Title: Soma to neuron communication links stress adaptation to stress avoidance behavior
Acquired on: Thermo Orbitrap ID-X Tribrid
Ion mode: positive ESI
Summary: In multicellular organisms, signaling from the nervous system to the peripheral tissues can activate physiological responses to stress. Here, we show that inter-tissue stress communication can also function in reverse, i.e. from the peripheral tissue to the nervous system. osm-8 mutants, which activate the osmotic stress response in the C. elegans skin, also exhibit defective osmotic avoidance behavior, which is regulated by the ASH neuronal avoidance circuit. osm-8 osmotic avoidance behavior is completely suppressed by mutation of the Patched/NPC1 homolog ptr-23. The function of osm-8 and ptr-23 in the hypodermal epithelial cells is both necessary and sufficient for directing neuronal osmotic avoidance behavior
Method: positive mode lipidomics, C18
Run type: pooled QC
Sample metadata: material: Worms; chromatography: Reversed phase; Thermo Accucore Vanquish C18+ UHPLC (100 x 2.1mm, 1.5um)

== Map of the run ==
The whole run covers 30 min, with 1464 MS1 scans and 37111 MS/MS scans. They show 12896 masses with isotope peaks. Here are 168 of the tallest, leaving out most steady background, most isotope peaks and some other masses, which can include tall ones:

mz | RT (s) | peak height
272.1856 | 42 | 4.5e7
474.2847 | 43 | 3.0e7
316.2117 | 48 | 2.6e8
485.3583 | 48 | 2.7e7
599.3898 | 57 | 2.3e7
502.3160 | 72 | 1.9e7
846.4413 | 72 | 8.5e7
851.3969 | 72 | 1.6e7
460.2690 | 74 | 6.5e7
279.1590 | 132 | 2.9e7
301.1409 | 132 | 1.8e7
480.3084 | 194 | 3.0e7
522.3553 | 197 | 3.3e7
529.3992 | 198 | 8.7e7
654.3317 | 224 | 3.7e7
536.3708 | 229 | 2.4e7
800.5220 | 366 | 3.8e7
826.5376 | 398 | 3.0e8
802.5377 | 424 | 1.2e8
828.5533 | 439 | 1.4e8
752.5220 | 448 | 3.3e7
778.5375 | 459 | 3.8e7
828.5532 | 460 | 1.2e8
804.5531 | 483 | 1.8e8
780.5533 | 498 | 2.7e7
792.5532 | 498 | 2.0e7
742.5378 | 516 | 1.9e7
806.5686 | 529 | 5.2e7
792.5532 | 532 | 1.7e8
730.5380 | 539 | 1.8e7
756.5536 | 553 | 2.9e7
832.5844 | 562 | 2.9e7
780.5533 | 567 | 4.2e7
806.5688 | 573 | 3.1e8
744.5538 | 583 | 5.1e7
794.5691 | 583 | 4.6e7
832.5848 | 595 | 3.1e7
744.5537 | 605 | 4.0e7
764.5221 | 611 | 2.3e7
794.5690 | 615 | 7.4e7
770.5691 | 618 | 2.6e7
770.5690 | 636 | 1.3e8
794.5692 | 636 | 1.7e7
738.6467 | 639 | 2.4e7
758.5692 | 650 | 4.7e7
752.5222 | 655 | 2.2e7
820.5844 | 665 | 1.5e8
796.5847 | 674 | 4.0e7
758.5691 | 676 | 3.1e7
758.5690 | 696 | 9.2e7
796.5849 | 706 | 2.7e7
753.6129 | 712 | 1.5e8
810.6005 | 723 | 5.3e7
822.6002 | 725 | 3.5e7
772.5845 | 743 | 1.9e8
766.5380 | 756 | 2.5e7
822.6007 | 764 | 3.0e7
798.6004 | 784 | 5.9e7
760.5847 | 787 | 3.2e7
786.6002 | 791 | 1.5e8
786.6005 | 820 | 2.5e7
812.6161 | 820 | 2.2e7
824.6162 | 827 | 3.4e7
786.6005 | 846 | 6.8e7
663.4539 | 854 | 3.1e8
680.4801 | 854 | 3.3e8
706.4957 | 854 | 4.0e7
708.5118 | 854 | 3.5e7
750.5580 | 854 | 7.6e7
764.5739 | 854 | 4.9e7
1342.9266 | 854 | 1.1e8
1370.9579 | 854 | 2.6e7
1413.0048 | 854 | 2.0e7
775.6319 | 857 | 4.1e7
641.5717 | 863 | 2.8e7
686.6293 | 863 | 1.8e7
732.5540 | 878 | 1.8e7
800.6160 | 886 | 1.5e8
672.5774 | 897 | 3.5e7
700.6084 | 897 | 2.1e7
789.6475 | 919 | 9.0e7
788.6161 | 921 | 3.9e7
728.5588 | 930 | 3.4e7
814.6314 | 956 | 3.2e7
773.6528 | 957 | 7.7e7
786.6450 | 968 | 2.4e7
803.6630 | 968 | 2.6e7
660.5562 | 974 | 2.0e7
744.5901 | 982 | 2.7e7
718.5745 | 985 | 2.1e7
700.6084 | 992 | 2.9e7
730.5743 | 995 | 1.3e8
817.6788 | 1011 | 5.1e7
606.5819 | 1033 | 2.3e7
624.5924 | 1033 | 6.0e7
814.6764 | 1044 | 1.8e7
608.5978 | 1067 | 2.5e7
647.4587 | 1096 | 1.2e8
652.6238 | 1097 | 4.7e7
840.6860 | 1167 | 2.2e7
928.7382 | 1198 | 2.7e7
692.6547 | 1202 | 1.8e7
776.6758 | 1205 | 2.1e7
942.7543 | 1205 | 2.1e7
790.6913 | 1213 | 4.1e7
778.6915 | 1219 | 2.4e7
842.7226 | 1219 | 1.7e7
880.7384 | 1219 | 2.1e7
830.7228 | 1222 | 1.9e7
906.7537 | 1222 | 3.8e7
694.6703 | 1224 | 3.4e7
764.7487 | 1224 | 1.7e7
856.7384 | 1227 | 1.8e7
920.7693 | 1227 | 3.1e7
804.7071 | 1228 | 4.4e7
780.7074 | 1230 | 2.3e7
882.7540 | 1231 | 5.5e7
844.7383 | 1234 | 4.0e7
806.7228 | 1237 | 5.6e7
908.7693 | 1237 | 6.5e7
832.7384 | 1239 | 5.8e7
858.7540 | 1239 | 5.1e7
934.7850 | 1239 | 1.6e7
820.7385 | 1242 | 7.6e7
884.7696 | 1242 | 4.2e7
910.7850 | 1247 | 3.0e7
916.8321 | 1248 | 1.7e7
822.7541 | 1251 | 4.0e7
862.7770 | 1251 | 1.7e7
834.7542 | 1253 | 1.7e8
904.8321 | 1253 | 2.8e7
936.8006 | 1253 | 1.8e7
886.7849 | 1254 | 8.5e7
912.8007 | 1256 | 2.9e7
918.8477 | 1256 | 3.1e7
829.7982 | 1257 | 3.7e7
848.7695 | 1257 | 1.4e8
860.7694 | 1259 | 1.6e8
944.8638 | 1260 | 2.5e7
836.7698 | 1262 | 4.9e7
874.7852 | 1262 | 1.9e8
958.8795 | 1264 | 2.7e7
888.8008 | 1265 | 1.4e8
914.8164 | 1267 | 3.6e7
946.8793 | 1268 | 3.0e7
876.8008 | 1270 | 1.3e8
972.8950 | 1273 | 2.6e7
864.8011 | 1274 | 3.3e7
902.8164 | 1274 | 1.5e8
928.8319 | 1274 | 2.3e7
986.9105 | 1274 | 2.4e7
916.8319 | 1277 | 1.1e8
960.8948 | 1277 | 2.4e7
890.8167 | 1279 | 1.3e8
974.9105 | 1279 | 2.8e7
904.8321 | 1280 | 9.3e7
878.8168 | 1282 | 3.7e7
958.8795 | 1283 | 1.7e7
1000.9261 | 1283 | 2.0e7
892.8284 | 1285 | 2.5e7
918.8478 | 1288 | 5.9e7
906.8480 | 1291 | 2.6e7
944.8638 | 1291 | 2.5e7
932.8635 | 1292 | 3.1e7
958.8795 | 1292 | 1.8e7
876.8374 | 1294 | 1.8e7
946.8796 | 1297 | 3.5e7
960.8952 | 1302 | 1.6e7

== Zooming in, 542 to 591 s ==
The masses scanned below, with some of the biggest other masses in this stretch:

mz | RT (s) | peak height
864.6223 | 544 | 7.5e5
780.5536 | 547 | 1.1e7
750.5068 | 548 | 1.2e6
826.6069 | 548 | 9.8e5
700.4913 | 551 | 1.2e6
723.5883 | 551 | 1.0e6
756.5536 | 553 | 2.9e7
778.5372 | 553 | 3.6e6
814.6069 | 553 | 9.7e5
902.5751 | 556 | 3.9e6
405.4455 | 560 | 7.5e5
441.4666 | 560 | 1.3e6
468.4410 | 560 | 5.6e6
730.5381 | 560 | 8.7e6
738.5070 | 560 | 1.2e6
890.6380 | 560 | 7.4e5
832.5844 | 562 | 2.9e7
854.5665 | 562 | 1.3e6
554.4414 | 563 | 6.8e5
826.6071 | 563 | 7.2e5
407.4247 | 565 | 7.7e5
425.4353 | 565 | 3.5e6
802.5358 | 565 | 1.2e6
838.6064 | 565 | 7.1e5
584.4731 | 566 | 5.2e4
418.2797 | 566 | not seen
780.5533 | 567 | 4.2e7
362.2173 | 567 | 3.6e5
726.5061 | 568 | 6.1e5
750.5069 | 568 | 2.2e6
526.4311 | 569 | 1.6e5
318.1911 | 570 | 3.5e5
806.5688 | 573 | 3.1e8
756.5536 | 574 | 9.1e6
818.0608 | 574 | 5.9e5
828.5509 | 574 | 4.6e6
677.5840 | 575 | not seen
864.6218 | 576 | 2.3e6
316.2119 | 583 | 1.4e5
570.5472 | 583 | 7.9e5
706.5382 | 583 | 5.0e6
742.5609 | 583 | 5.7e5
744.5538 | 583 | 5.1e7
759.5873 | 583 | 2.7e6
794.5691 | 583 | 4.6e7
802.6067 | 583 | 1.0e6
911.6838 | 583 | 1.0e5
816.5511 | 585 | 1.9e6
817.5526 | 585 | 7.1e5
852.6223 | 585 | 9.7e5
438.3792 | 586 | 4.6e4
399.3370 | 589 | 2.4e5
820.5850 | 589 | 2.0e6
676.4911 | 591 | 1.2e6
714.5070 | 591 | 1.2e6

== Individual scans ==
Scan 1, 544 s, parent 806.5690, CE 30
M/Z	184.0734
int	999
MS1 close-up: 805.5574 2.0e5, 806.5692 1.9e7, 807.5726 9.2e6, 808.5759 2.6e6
Lipid PC 38:6 (C46H80NO8P, [M+H]+); chains and positions are not fixed.
Peak formulas, by exact mass: 184.0734 C5H15NO4P+

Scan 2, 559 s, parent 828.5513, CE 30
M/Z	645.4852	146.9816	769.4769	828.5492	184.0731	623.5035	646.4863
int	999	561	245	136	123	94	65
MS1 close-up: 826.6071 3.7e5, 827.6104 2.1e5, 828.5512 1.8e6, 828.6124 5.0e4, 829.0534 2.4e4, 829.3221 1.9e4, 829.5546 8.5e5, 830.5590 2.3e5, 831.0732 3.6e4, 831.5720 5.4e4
C46H80NNaO8P+; most likely C46H80NO8P as [M+Na]+. No structure assigned. Likely class: Glycerophospholipids.
Peak formulas, by exact mass: 828.5492 precursor; 769.4769 C43H71NaO8P+ (loss of C3H9N); 623.5035 C41H67O4+; 146.9816 C2H5NaO4P+

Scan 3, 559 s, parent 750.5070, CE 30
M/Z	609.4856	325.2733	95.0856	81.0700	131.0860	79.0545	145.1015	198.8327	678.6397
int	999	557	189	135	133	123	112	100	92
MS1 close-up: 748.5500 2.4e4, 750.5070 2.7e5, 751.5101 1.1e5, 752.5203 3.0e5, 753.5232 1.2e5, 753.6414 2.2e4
Lipid: PE 37:6 (C42H72NO8P, [M+H]+).
Peak formulas, by exact mass: 609.4856 C40H65O4+; 325.2733 C20H37O3+; 145.1015 C11H13+; 131.0860 C10H11+; 95.0856 C7H11+; 81.0700 C6H9+; 79.0545 C6H7+

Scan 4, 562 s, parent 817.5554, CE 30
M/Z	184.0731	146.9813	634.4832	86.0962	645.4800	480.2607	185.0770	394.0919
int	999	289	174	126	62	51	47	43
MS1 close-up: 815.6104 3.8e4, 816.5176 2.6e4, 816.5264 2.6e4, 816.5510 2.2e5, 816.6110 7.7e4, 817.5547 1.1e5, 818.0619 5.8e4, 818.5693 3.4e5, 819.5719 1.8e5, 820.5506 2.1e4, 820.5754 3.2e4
Tentative composition C45H80NNaO8P+. What was isolated is the M+1 isotope of that ion.

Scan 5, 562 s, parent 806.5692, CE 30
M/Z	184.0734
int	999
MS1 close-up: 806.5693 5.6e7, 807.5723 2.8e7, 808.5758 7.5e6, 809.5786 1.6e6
Lipid PC 38:6 (C46H80NO8P, [M+H]+); chains and positions are not fixed.
Peak formulas, by exact mass: 184.0734 C5H15NO4P+

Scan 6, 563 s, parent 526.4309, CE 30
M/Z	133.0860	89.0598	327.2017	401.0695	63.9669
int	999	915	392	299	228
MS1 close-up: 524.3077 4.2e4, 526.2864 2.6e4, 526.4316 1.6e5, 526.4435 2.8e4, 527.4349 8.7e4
Tentative composition C27H60NO8+.
Peak formulas, by exact mass: 327.2017 C14H31O8+

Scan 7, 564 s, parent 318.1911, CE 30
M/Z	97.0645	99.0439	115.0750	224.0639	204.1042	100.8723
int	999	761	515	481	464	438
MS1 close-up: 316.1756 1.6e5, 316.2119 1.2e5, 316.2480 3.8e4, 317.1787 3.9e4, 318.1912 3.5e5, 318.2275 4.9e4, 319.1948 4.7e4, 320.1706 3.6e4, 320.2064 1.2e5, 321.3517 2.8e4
Tentative composition C15H28NO6+. This scan alone may not settle the call.
Peak formulas, by exact mass: 115.0750 C6H11O2+; 99.0439 C5H7O2+; 97.0645 C6H9O+

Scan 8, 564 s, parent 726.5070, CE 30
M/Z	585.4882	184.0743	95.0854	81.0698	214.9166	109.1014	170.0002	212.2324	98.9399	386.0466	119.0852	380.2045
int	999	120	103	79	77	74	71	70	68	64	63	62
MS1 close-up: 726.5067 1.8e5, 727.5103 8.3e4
Composition C40H73NO8P+; not identified further.
Peak formulas, by exact mass: 585.4882 C38H65O4+; 170.0002 C6H5NO3P+; 119.0852 C9H11+; 109.1014 C8H13+; 95.0854 C7H11+; 81.0698 C6H9+

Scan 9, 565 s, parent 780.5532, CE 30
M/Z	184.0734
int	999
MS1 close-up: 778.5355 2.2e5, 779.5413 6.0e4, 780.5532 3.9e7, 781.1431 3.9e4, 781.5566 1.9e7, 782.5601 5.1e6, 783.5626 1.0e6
C44H79NO8P+; most likely C44H78NO8P as [M+H]+. No structure assigned.
Peak formulas, by exact mass: 184.0734 C5H15NO4P+

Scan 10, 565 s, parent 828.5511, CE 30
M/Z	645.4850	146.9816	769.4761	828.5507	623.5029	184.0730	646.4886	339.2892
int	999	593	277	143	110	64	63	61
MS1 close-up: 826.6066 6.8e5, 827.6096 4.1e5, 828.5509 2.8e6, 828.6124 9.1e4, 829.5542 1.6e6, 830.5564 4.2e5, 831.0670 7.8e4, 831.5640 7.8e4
C46H80NNaO8P+; most likely C46H80NO8P as [M+Na]+. No structure assigned. Likely class: Glycerophospholipids.
Peak formulas, by exact mass: 828.5507 precursor; 769.4761 C43H71NaO8P+ (loss of C3H9N); 623.5029 C41H67O4+; 339.2892 C21H39O3+; 146.9816 C2H5NaO4P+

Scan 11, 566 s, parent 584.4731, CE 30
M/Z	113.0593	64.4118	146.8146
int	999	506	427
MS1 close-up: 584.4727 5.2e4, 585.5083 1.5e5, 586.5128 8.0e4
Tentative composition C30H66NO9+. This scan alone may not settle the call.
Peak formulas, by exact mass: 113.0593 C6H9O2+
Chance of each structure for C30H62O9 [M+NH4]+: CCCCCCCCCCCCCCOCCOCCOCCOCCOCCOCCOCCOCCO: 22%; other: 78%

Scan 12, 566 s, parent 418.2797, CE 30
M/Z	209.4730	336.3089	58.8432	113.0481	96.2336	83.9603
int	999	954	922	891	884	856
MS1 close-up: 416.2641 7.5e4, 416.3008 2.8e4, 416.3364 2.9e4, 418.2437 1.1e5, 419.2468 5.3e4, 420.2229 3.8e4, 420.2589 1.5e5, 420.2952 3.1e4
Tentative composition C21H40NO7+. This scan alone may not settle the call. Some main peaks are unassigned, so the spectrum may be mixed.

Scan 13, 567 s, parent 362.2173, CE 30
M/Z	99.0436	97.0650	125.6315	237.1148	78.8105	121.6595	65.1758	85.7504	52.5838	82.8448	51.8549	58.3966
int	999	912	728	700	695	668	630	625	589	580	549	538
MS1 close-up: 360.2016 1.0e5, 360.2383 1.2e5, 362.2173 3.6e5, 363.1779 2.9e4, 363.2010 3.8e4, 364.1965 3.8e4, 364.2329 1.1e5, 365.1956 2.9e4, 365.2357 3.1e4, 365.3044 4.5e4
Tentative composition C17H32NO7+. Some main peaks are unassigned, so the spectrum may be mixed.

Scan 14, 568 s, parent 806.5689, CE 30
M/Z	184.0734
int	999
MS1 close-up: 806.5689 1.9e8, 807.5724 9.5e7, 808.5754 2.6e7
Lipid PC 38:6 (C46H80NO8P, [M+H]+); chains and positions are not fixed.
Peak formulas, by exact mass: 184.0734 C5H15NO4P+

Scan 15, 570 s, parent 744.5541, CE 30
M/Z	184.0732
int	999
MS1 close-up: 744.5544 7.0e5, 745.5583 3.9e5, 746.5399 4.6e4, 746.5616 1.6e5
Composition C41H79NO8P+; not identified further.
Peak formulas, by exact mass: 184.0732 C5H15NO4P+

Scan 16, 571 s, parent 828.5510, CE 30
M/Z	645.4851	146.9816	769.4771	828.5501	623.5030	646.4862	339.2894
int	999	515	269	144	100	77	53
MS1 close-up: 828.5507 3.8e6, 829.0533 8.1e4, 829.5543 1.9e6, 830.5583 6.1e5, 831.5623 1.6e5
Composition C46H80NNaO8P+; not identified further.
Peak formulas, by exact mass: 828.5501 precursor; 769.4771 C43H71NaO8P+ (loss of C3H9N); 623.5030 C41H67O4+; 339.2894 C21H39O3+; 146.9816 C2H5NaO4P+

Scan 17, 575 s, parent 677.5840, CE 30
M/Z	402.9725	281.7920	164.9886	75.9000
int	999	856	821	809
Likely inorganic or metal-containing ion.

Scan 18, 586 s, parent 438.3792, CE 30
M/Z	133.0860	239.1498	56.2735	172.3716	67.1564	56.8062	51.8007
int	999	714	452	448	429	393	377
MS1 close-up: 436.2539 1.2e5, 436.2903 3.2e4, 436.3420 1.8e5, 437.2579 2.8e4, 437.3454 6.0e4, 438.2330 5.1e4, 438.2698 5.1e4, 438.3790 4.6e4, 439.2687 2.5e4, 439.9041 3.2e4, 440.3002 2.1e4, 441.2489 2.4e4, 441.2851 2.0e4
C23H52NO6+; most likely C23H48O6 as [M+NH4]+. No structure assigned. The spectrum may be mixed.

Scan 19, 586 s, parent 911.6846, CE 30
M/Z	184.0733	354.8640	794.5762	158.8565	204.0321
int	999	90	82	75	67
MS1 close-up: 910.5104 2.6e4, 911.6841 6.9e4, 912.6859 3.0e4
A weak lead: PS O-45:5, C51H92NO9P, [M+NH4]+.
Peak formulas, by exact mass: 184.0733 C5H15NO4P+

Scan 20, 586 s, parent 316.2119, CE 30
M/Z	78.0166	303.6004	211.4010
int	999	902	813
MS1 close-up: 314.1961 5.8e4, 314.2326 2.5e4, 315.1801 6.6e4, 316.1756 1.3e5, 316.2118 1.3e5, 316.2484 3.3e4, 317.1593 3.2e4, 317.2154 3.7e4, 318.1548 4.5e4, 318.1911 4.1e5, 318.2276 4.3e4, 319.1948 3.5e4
Composition C16H30NO5+; not identified further. This scan alone may not settle the call. Some main peaks are unassigned, so the spectrum may be mixed. The spectrum may be mixed.

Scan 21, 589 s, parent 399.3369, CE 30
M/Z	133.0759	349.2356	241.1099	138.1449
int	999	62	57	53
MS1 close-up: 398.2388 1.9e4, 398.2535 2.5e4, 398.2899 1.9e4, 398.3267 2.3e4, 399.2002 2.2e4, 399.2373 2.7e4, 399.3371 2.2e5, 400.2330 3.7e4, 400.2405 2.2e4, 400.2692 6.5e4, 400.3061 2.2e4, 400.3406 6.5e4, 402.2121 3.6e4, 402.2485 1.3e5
Composition C26H43N2O+; not identified further.
Peak formulas, by exact mass: 133.0759 C8H9N2+

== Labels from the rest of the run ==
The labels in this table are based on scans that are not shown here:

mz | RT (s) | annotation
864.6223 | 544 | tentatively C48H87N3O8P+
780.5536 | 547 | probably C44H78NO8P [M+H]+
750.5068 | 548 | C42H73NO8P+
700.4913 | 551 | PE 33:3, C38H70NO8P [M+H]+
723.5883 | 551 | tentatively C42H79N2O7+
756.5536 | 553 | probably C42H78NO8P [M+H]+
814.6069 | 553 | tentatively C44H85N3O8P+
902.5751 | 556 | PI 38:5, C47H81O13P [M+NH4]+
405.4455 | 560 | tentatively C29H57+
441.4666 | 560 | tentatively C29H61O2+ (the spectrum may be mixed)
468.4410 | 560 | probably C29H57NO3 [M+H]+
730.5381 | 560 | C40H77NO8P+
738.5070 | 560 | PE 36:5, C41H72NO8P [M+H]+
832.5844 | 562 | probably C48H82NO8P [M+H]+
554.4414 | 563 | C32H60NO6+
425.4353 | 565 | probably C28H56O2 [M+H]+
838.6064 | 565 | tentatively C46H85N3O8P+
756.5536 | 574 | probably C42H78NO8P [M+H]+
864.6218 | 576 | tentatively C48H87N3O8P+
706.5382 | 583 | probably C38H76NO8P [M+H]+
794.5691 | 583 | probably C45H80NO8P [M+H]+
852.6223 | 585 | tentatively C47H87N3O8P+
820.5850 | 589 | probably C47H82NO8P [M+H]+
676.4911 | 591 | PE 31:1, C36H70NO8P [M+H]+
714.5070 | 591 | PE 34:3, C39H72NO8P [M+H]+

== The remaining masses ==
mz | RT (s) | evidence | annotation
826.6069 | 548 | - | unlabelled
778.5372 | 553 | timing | probably [M+Na]+ of the molecule that gives 756.5536 (C42H78NO8P)
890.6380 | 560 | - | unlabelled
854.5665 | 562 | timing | probably [M+Na]+ of the molecule that gives 832.5844 (C48H82NO8P)
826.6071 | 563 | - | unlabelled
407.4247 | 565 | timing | probably [M+H-H2O]+ of the molecule that gives 425.4353 (C28H56O2)
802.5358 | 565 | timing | probably [M+Na]+ of the molecule that gives 780.5533 (C44H78NO8P)
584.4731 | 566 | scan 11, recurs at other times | tentatively C30H66NO9+ (perhaps background, or a peak's tail)
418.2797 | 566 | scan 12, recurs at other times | tentatively C21H40NO7+ (the spectrum may be mixed) (not in the survey scan, so doubtful) (perhaps background, or a peak's tail)
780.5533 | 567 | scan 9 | probably C44H78NO8P [M+H]+
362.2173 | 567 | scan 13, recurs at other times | tentatively C17H32NO7+ (the spectrum may be mixed) (perhaps background, or a peak's tail)
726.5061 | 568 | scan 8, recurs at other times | C40H73NO8P+ (perhaps background, or a peak's tail)
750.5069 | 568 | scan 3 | PE 37:6, C42H72NO8P [M+H]+
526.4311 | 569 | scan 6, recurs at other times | tentatively C27H60NO8+ (perhaps background, or a peak's tail)
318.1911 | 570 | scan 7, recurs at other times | tentatively C15H28NO6+ (perhaps background, or a peak's tail)
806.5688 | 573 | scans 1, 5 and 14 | PC 38:6, C46H80NO8P [M+H]+
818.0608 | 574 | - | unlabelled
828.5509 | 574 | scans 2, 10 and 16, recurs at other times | probably C46H80NO8P [M+Na]+ (perhaps background, or a peak's tail)
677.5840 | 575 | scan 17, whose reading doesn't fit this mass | unlabelled
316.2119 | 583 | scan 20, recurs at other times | probably C16H30NO5+ (the spectrum may be mixed) (perhaps background, or a peak's tail)
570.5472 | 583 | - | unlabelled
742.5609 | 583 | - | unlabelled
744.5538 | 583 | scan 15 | C41H79NO8P+
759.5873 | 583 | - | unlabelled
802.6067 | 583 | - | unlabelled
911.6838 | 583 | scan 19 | tentatively PS O-45:5, C51H92NO9P [M+NH4]+
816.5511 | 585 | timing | probably [M+Na]+ of the molecule that gives 794.5691 (C45H80NO8P)
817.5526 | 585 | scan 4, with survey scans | probably an isotope peak of 816.5511
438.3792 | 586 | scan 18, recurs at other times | probably C23H48O6 [M+NH4]+ (the spectrum may be mixed) (perhaps background, or a peak's tail)
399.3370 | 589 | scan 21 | C26H43N2O+

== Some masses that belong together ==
- At 553 s, 2 masses probably come from one molecule, C42H78NO8P: 756.5536 [M+H]+ and 778.5372 [M+Na]+.
- At 562 s, 2 masses probably come from one molecule, C48H82NO8P: 832.5844 [M+H]+ and 854.5665 [M+Na]+.
- At 565 s, 2 masses probably come from one molecule, C28H56O2: 425.4353 [M+H]+ and 407.4247 [M+H-H2O]+.
- At 567 s, 2 masses probably come from one molecule, C44H78NO8P: 780.5533 [M+H]+ and 802.5358 [M+Na]+.
- At 583 s, 2 masses probably come from one molecule, C45H80NO8P: 794.5691 [M+H]+ and 816.5511 [M+Na]+.